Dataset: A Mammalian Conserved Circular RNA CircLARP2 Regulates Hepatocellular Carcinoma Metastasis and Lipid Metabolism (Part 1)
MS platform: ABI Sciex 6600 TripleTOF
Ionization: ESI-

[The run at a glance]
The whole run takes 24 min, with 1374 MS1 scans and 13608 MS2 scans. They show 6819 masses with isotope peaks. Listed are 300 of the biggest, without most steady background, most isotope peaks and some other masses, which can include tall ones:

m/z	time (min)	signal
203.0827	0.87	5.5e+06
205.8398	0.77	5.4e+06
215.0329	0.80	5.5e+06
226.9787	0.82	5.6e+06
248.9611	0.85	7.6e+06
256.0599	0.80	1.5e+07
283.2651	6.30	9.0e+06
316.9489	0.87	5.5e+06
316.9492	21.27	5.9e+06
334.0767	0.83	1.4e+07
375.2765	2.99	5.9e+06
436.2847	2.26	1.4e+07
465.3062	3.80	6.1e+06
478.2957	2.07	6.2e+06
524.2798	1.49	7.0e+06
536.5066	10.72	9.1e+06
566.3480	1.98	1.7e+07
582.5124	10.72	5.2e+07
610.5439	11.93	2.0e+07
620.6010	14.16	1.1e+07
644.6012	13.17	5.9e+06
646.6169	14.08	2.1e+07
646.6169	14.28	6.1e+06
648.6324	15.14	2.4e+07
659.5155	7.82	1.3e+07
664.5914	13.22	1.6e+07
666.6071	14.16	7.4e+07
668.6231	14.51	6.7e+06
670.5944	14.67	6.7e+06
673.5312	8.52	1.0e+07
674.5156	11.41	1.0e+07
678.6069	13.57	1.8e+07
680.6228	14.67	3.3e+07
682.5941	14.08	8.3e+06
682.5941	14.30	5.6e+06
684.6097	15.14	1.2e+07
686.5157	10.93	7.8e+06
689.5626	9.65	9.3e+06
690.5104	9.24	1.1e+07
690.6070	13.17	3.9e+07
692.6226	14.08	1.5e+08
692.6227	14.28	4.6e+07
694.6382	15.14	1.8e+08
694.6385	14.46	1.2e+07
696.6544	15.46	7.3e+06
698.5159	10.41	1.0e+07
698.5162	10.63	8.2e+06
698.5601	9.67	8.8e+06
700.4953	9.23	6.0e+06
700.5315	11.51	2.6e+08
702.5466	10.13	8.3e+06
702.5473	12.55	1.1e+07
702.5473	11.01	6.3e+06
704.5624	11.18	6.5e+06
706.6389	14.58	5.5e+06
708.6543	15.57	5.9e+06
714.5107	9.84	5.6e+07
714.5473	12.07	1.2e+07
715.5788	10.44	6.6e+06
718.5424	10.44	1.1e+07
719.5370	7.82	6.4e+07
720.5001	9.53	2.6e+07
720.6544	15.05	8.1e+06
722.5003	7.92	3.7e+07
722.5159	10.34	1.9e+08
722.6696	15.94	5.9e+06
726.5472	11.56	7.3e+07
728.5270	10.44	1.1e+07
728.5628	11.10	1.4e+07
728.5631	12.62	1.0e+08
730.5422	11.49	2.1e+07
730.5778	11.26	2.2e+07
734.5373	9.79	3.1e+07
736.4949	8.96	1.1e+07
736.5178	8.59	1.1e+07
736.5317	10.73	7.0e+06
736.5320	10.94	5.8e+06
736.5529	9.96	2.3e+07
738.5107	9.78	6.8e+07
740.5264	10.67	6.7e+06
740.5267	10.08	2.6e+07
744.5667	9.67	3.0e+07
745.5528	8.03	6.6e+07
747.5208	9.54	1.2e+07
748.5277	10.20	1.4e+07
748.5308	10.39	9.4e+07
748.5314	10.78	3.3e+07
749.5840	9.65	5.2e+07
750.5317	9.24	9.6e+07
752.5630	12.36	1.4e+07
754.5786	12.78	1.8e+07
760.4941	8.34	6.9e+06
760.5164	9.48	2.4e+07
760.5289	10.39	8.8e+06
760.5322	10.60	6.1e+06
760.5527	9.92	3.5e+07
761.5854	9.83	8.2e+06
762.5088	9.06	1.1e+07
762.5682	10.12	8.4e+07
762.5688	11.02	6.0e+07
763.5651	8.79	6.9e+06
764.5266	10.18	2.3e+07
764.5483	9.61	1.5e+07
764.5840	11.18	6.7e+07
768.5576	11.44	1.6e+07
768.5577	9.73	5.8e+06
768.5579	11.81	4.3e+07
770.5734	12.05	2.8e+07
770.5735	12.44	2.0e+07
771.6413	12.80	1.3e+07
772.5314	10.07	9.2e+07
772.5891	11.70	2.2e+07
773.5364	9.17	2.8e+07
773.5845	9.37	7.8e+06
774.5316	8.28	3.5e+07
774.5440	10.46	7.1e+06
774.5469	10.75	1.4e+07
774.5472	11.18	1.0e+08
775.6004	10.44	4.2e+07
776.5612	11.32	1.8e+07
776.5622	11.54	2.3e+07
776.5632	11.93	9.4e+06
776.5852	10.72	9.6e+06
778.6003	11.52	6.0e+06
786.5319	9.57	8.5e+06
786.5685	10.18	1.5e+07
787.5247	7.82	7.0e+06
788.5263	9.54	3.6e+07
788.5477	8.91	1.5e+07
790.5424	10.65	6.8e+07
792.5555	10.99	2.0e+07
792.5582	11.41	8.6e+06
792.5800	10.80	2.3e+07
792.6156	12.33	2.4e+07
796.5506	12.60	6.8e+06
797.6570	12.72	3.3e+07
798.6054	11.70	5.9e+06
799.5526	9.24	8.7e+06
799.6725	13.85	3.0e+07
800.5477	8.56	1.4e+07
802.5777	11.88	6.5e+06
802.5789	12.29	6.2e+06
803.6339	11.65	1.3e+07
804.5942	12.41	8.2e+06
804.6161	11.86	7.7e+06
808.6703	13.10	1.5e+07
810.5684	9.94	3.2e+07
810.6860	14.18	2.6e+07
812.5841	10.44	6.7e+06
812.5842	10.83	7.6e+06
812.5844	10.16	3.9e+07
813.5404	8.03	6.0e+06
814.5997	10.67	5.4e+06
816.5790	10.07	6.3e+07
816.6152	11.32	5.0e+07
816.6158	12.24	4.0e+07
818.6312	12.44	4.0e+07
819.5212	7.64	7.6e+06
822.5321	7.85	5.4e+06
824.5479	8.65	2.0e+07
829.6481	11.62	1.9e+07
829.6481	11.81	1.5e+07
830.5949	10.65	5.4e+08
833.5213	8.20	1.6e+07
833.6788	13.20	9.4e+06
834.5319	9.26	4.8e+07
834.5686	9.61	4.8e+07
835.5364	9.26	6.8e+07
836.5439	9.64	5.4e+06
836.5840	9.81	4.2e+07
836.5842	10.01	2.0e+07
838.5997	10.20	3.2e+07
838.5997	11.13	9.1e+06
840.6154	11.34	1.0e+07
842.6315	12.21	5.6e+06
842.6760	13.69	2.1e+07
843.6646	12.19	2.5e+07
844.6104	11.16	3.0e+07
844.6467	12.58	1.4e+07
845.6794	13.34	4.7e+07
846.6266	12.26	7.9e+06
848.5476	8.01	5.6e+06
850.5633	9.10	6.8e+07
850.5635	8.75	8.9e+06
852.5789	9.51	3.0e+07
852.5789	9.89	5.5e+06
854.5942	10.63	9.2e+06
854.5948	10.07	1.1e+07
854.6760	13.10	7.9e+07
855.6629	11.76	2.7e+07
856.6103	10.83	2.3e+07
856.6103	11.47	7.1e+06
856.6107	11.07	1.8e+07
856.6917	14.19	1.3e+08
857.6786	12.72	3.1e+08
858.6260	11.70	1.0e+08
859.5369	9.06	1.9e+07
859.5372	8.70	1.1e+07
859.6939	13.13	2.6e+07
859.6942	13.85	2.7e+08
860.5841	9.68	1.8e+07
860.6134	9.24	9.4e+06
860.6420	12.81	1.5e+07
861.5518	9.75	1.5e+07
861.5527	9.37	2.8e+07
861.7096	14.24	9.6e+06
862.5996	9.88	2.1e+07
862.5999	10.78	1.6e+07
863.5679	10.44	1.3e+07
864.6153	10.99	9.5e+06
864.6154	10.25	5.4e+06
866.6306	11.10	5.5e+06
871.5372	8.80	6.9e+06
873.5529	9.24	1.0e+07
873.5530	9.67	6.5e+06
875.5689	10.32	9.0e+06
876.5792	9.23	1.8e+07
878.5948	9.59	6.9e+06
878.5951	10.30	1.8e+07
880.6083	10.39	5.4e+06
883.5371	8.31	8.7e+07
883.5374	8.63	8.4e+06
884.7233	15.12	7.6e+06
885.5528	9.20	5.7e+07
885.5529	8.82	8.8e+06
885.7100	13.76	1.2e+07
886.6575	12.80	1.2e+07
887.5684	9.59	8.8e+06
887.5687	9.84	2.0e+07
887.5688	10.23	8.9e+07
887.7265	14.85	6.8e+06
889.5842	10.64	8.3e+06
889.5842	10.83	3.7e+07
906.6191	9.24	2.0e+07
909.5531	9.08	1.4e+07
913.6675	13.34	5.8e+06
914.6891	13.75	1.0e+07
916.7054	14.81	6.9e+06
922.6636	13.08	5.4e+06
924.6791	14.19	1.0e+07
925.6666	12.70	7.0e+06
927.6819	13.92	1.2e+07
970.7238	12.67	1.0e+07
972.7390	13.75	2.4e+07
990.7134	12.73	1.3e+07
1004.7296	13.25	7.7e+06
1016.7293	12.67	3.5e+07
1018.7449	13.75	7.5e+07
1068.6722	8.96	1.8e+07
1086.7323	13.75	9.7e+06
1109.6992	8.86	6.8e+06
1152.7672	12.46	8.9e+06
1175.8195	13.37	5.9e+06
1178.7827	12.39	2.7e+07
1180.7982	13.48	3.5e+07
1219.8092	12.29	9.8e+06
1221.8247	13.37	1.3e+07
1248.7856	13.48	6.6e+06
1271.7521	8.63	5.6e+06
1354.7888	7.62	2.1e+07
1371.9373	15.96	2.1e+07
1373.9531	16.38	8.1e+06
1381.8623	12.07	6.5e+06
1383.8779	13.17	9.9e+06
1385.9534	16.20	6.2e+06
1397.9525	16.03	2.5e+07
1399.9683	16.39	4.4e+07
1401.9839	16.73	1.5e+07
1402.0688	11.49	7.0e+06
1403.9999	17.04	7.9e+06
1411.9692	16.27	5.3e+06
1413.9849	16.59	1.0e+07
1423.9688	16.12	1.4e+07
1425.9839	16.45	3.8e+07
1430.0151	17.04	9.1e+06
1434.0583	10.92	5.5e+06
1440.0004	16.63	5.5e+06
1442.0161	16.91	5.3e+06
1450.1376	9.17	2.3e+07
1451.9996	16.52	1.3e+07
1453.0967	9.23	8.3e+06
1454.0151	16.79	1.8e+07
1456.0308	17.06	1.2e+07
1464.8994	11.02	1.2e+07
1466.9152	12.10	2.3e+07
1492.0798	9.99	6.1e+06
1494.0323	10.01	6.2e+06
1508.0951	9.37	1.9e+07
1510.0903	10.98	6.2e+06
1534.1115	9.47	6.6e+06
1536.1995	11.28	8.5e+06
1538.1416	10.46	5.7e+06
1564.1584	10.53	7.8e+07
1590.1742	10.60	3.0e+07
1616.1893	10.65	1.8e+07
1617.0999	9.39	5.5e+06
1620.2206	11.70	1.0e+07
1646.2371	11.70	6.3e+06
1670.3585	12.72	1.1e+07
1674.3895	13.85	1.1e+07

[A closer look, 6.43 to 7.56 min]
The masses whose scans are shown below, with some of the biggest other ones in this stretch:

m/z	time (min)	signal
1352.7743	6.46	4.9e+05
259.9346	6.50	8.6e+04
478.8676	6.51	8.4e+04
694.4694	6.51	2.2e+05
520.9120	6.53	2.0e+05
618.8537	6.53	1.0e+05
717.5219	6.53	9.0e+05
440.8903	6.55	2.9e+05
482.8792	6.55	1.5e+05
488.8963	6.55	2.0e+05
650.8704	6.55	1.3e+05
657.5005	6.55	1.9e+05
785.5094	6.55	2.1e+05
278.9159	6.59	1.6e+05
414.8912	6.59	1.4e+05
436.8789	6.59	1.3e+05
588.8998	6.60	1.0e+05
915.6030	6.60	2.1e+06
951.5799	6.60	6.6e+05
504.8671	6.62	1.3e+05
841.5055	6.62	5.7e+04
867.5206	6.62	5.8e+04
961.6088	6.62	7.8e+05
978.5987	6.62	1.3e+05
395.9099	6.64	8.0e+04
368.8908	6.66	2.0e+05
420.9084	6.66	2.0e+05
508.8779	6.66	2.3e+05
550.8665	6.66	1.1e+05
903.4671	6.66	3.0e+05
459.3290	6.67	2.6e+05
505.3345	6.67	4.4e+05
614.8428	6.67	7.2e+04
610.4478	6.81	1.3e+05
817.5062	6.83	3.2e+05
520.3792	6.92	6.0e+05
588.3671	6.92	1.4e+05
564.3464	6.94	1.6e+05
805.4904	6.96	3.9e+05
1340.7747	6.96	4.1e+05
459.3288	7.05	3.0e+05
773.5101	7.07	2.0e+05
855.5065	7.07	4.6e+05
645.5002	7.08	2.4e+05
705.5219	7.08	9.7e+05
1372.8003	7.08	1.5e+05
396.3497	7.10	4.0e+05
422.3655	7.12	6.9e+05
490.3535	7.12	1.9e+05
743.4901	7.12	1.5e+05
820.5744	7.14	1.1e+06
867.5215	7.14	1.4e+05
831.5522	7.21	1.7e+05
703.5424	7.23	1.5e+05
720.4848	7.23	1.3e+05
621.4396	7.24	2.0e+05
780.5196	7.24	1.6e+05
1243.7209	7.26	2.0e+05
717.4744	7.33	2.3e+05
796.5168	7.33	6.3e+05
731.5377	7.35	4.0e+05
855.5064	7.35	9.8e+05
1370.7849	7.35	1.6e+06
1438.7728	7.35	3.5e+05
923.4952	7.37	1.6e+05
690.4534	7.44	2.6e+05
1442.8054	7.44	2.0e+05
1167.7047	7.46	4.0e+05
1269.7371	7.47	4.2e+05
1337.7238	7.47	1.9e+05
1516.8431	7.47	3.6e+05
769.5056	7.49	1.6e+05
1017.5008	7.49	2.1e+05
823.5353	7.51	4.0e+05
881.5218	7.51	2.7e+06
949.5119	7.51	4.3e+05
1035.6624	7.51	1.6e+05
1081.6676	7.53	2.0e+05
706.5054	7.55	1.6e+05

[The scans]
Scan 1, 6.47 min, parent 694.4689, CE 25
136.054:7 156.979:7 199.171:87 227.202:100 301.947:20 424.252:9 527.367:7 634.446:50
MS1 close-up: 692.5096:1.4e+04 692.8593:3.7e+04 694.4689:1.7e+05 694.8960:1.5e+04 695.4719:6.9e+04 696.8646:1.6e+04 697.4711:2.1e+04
Lipid: PC 12:0_14:0 (C34H68NO8P, [M+HCOO]-). Branching and the place of the chain on the backbone are not determined.
Annotated peaks:
634.446 C33H65NO8P-
227.202 C14H27O2-
199.171 C12H23O2-

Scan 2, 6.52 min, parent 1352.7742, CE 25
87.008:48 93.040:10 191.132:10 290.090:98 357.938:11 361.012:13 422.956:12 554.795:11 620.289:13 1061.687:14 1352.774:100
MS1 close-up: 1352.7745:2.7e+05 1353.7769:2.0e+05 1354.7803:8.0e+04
Best ion formula, uncertain: C65H114N3O26-. (p = 0.55).
Possible structures for C65H115N3O26 [M-H]- (probability):
GM2 d18:0/16:2, CCCC=CCC=CCCCCCCCC(=O)NC(COC1OC(CO)C(OC2OC(CO)C(OC3OC(CO)C(O)C(O)C3NC(C)=O)C(OC3(C(=O)O)CC(O)C(NC(C)=O)C(C(O)C(O)CO)O3)C2O)C(O)C1O)C(O)CCCCCCCCCCCCCCC 17%
GM2 d18:1/16:1, CCCCCCC=CCCCCCCCC(=O)NC(COC1OC(CO)C(OC2OC(CO)C(OC3OC(CO)C(O)C(O)C3NC(C)=O)C(OC3(C(=O)O)CC(O)C(NC(C)=O)C(C(O)C(O)CO)O3)C2O)C(O)C1O)C(O)C=CCCCCCCCCCCCCC 9%
GM2 d20:1/14:1, CCCCC=CCCCCCCCC(=O)NC(COC1OC(CO)C(OC2OC(CO)C(OC3OC(CO)C(O)C(O)C3NC(C)=O)C(OC3(C(=O)O)CC(O)C(NC(C)=O)C(C(O)C(O)CO)O3)C2O)C(O)C1O)C(O)C=CCCCCCCCCCCCCCCC 5%
other 69%
Annotated peaks:
1352.774 precursor
1061.687 C52H101O21-
290.090 C11H16NO8-
191.132 C12H17NO-•

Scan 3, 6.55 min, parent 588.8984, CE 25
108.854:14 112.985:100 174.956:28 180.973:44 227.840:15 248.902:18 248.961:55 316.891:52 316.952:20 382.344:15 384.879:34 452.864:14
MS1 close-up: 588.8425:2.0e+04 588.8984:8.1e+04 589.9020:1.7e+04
Reads as inorganic or metal-containing ion. (p = 0.80)

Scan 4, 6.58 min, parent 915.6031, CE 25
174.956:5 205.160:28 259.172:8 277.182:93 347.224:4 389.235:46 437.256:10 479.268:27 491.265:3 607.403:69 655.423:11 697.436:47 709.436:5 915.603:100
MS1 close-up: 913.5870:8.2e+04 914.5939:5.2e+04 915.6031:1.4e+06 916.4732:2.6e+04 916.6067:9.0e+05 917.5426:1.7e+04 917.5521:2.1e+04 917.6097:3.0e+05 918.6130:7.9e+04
Tentatively CC(C)(C)c1cc(CCC(=O)OCC(CO)(COC(=O)CCc2cc(C(C)(C)C)c(O)c(C(C)(C)C)c2)COC(=O)CCc2cc(C(C)(C)C)c(O)c(C(C)(C)C)c2)cc(C(C)(C)C)c1O (C56H84O10, [M-H]-). (p = 0.62). Class: Benzene and substituted derivatives.
Possible structures for C56H84O10 [M-H]- (probability):
CC(C)(C)c1cc(CCC(=O)OCC(CO)(COC(=O)CCc2cc(C(C)(C)C)c(O)c(C(C)(C)C)c2)COC(=O)CCc2cc(C(C)(C)C)c(O)c(C(C)(C)C)c2)cc(C(C)(C)C)c1O 62%
other 38%
Annotated peaks:
915.603 precursor
709.436 C42H61O9-
697.436 C41H61O9-
655.423 C39H59O8-
607.403 C38H55O6-
479.268 C26H39O8-
437.256 C24H37O7-
389.235 C23H33O5-
347.224 C21H31O4-
277.182 C17H25O3-
259.172 C17H23O2-
205.160 C14H21O-

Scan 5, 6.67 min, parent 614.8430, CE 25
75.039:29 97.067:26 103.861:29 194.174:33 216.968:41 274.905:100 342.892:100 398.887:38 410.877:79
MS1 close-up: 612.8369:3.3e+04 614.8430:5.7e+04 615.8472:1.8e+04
Reads as inorganic or metal-containing ion. (p = 0.65)

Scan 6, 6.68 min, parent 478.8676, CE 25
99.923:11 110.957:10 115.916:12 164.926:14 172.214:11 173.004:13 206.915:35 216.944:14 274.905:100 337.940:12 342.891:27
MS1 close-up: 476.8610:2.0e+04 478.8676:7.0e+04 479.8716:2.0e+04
Reads as inorganic or metal-containing ion. (p = 0.80)

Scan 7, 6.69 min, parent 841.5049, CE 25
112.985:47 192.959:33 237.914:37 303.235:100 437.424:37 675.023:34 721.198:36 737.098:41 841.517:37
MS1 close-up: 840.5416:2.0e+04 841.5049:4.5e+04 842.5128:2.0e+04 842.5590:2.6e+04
Best ion formula, uncertain: C48H74O10P-. A better scan would help confirm this. Much of the strong signal is not assigned to this ion.

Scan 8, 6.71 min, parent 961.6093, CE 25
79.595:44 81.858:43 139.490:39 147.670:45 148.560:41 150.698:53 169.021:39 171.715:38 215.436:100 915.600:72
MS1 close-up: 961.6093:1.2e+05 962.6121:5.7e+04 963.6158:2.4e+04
Elutes with scan 4, and the two masses fit one molecule, C56H84O10, as [M-H]- there and [M+HCOO]- here. The ion is then C57H85O12-.

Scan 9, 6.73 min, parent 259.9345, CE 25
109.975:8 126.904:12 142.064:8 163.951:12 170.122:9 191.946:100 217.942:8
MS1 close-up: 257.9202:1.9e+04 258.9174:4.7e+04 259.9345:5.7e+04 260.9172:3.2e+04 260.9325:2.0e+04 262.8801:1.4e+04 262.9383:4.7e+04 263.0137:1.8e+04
Reads as inorganic or metal-containing ion. (p = 0.80)

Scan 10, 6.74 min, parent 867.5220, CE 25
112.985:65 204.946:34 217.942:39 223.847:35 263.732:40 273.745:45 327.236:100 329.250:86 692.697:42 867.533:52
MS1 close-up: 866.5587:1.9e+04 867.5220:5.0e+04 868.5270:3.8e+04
Best ion formula, uncertain: C50H76O10P-. Much of the strong signal is not assigned to this ion.

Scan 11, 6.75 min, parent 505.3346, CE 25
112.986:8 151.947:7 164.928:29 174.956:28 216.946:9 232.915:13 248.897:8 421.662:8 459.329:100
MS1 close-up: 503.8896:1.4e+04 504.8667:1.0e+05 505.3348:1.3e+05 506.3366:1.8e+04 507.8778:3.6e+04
Ion formula C33H45O4-; adduct and structure open. A better scan would help confirm this. (p = 0.97).
Annotated peaks:
459.329 C32H43O2-

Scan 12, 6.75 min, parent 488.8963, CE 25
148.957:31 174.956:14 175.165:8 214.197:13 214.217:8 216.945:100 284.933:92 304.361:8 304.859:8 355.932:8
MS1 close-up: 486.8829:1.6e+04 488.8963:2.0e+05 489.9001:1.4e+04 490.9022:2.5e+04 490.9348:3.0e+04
Reads as inorganic or metal-containing ion. (p = 0.80)

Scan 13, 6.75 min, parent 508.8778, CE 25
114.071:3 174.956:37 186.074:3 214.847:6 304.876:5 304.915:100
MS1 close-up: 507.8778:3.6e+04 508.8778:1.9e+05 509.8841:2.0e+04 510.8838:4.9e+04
Reads as inorganic or metal-containing ion. A better scan would help confirm this. (p = 0.78)

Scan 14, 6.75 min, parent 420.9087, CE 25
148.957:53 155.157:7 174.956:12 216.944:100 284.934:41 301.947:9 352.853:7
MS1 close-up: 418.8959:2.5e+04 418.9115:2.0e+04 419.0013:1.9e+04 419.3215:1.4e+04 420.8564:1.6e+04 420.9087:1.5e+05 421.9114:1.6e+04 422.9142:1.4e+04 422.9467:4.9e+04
Reads as inorganic or metal-containing ion. (p = 0.80)

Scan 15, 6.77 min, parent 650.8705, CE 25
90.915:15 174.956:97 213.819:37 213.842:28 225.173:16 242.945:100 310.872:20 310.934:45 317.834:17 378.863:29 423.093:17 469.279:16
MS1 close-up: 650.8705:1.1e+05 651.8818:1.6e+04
Reads as inorganic or metal-containing ion. (p = 0.80)

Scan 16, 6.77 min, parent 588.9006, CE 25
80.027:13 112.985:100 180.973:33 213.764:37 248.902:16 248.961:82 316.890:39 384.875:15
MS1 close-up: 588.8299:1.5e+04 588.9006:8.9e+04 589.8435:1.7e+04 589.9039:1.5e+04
Reads as inorganic or metal-containing ion. (p = 0.80)

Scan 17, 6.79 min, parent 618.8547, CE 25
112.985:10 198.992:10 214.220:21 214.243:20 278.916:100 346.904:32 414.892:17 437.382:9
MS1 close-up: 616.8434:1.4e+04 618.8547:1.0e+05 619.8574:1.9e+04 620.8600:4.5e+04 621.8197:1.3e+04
Reads as inorganic or metal-containing ion. (p = 0.80)

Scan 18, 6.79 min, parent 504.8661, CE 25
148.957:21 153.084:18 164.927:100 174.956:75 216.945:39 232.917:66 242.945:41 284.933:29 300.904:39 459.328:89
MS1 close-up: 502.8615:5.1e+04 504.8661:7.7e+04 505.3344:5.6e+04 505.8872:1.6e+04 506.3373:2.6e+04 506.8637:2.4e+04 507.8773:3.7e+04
Reads as inorganic or metal-containing ion. (p = 0.80)

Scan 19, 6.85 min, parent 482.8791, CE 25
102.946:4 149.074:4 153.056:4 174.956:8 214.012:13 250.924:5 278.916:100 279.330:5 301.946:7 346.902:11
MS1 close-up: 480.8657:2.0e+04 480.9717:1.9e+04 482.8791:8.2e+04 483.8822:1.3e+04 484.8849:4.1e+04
Reads as inorganic or metal-containing ion. (p = 0.80)

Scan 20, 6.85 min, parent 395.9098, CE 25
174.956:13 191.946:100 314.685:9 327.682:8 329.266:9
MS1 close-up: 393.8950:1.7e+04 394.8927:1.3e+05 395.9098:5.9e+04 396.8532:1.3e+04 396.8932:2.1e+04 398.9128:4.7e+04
Reads as inorganic or metal-containing ion. (p = 0.65)

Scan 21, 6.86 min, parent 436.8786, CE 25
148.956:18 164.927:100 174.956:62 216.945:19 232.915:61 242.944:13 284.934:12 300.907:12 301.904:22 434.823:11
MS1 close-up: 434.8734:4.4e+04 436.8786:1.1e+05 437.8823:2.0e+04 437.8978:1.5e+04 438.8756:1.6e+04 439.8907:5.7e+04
Reads as inorganic or metal-containing ion. (p = 0.80)

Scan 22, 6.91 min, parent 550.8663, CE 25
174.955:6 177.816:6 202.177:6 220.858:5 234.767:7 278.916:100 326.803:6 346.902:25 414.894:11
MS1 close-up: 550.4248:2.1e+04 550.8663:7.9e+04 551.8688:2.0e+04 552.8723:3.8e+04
Reads as inorganic or metal-containing ion. (p = 0.80)

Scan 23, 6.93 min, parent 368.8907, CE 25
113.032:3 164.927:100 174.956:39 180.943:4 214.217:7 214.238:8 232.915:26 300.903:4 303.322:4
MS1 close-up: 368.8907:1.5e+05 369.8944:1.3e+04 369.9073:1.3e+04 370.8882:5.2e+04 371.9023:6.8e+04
Reads as inorganic or metal-containing ion. (p = 0.80)

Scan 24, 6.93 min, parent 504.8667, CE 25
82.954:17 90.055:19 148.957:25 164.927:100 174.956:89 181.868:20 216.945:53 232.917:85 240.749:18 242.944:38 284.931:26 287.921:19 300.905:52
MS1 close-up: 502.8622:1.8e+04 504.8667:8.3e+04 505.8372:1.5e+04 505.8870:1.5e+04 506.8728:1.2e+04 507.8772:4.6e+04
Reads as inorganic or metal-containing ion. (p = 0.80)

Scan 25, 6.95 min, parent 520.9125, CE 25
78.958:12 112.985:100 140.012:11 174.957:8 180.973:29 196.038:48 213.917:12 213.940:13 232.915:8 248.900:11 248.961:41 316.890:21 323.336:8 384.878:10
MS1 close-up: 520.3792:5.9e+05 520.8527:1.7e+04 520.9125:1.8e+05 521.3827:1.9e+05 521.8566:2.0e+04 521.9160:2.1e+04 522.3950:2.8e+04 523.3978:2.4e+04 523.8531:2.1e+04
Reads as inorganic or metal-containing ion. (p = 0.80) The spectrum may be mixed.

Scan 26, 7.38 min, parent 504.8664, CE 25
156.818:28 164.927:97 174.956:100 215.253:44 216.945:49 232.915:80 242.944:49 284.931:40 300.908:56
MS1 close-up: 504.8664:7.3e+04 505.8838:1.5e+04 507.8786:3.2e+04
Reads as inorganic or metal-containing ion. (p = 0.80)

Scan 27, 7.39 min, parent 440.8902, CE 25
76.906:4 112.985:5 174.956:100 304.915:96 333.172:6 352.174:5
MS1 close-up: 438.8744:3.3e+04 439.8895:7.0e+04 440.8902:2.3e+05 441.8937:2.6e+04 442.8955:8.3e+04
Reads as inorganic or metal-containing ion. (p = 0.80)

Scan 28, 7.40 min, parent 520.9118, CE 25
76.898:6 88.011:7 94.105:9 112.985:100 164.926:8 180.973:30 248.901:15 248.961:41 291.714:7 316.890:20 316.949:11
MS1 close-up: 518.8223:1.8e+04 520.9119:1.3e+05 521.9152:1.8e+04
Reads as inorganic or metal-containing ion. (p = 0.80)

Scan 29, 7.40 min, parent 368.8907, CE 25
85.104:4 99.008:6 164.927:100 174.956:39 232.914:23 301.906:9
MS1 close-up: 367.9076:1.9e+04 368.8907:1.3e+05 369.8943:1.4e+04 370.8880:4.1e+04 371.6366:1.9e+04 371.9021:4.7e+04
Reads as inorganic or metal-containing ion. (p = 0.80)

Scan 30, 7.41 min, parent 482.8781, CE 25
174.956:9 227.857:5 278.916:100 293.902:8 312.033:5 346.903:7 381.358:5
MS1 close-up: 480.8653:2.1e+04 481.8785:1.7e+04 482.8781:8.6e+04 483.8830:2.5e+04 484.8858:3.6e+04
Reads as inorganic or metal-containing ion. (p = 0.80)

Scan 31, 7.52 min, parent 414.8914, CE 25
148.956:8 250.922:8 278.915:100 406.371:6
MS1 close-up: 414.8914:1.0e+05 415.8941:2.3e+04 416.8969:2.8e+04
Reads as inorganic or metal-containing ion. (p = 0.80)

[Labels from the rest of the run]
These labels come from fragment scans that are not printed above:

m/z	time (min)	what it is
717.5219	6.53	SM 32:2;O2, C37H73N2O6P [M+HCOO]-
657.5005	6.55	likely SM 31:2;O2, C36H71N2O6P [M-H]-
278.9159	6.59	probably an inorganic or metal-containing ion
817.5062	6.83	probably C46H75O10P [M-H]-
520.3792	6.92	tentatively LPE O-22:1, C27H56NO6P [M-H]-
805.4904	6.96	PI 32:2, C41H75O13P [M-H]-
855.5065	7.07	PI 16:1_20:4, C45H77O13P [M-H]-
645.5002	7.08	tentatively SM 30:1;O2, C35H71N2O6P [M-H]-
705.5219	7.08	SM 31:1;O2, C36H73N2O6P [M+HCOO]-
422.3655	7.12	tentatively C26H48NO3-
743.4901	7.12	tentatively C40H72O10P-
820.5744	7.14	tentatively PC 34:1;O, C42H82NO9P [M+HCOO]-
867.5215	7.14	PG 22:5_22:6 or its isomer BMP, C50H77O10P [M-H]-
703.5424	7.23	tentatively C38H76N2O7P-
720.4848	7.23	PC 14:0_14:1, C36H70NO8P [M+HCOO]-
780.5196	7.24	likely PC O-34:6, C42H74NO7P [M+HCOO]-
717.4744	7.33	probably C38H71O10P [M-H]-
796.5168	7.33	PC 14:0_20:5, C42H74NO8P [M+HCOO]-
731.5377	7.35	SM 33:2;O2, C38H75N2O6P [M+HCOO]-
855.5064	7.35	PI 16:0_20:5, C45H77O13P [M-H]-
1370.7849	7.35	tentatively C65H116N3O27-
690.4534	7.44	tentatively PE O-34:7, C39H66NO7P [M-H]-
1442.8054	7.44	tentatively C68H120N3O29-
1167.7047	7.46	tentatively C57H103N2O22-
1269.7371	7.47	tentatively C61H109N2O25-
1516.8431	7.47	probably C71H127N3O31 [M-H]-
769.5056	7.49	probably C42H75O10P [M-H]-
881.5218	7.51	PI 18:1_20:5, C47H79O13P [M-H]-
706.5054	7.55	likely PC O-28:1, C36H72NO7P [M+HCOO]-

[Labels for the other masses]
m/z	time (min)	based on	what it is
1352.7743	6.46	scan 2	tentatively C65H114N3O26-
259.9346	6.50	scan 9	probably an inorganic or metal-containing ion
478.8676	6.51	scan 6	probably an inorganic or metal-containing ion
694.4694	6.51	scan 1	PC 12:0_14:0, C34H68NO8P [M+HCOO]-
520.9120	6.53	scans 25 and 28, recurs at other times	probably an inorganic or metal-containing ion (perhaps background, or a peak's tail)
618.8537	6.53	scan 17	probably an inorganic or metal-containing ion
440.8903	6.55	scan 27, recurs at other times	probably an inorganic or metal-containing ion (perhaps background, or a peak's tail)
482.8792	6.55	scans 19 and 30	probably an inorganic or metal-containing ion
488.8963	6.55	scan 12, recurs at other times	probably an inorganic or metal-containing ion (perhaps background, or a peak's tail)
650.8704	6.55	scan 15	probably an inorganic or metal-containing ion
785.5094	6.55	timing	probably [M+HCOO+HCOONa]- of the molecule that gives 717.5219 (SM 32:2;O2)
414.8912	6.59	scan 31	probably an inorganic or metal-containing ion
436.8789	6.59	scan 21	probably an inorganic or metal-containing ion
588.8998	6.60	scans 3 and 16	probably an inorganic or metal-containing ion
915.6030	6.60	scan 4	tentatively CC(C)(C)c1cc(CCC(=O)OCC(CO)(COC(=O)CCc2cc(C(C)(C)C)c(O)c(C(C)(C)C)c2)COC(=O)CCc2cc(C(C)(C)C)c(O)c(C(C)(C)C)c2)cc(C(C)(C)C)c1O, C56H84O10 [M-H]-, usually a lab contaminant
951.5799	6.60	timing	probably [M+Cl]- of the molecule that gives 915.6030 (C56H84O10), usually a lab contaminant
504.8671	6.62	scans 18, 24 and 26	probably an inorganic or metal-containing ion
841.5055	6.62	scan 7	tentatively C48H74O10P- (the spectrum may be mixed)
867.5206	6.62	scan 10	tentatively C50H76O10P- (the spectrum may be mixed)
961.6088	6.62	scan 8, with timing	probably [M+HCOO]- of the molecule that gives 915.6030 (C56H84O10), usually a lab contaminant
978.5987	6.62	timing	probably [M+NO3]- of the molecule that gives 915.6030 (C56H84O10), usually a lab contaminant
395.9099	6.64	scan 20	probably an inorganic or metal-containing ion
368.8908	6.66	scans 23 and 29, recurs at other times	probably an inorganic or metal-containing ion (perhaps background, or a peak's tail)
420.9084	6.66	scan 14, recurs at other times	probably an inorganic or metal-containing ion (perhaps background, or a peak's tail)
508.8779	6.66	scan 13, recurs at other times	probably an inorganic or metal-containing ion (perhaps background, or a peak's tail)
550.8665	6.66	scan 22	probably an inorganic or metal-containing ion
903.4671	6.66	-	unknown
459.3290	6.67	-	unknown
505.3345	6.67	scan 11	probably C33H45O4-
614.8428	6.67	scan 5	probably an inorganic or metal-containing ion
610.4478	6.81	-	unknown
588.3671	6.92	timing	probably [M-H+HCOONa]- of the molecule that gives 520.3792 (tentatively LPE O-22:1)
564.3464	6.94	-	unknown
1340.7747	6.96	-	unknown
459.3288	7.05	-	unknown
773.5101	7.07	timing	probably [M+HCOO+HCOONa]- of the molecule that gives 705.5219 (SM 31:1;O2)
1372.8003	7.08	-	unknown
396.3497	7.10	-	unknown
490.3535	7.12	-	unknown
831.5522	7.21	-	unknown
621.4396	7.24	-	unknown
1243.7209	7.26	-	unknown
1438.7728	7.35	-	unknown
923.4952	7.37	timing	probably [M-H+HCOONa]- of the molecule that gives 855.5064 (PI 16:0_20:5)
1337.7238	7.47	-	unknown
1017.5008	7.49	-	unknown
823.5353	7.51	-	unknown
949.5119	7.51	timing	probably [M-H+HCOONa]- of the molecule that gives 881.5218 (PI 18:1_20:5)
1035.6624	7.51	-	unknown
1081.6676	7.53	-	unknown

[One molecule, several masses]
- At 6.53 min, 2 masses probably come from one molecule, SM 32:2;O2 (C37H73N2O6P): 717.5219 [M+HCOO]- and 785.5094 [M+HCOO+HCOONa]-.
- At 6.60 min, 4 masses probably come from one molecule, tentatively CC(C)(C)c1cc(CCC(=O)OCC(CO)(COC(=O)CCc2cc(C(C)(C)C)c(O)c(C(C)(C)C)c2)COC(=O)CCc2cc(C(C)(C)C)c(O)c(C(C)(C)C)c2)cc(C(C)(C)C)c1O (C56H84O10), usually a lab contaminant: 915.6030 [M-H]-, 961.6088 [M+HCOO]-, 951.5799 [M+Cl]- and 978.5987 [M+NO3]-.
- At 6.92 min, 2 masses probably come from one molecule, tentatively LPE O-22:1 (C27H56NO6P): 520.3792 [M-H]- and 588.3671 [M-H+HCOONa]-.
- At 7.08 min, 2 masses probably come from one molecule, SM 31:1;O2 (C36H73N2O6P): 705.5219 [M+HCOO]- and 773.5101 [M+HCOO+HCOONa]-.
- At 7.35 min, 2 masses probably come from one molecule, PI 16:0_20:5 (C45H77O13P): 855.5064 [M-H]- and 923.4952 [M-H+HCOONa]-.
- At 7.51 min, 2 masses probably come from one molecule, PI 18:1_20:5 (C47H79O13P): 881.5218 [M-H]- and 949.5119 [M-H+HCOONa]-.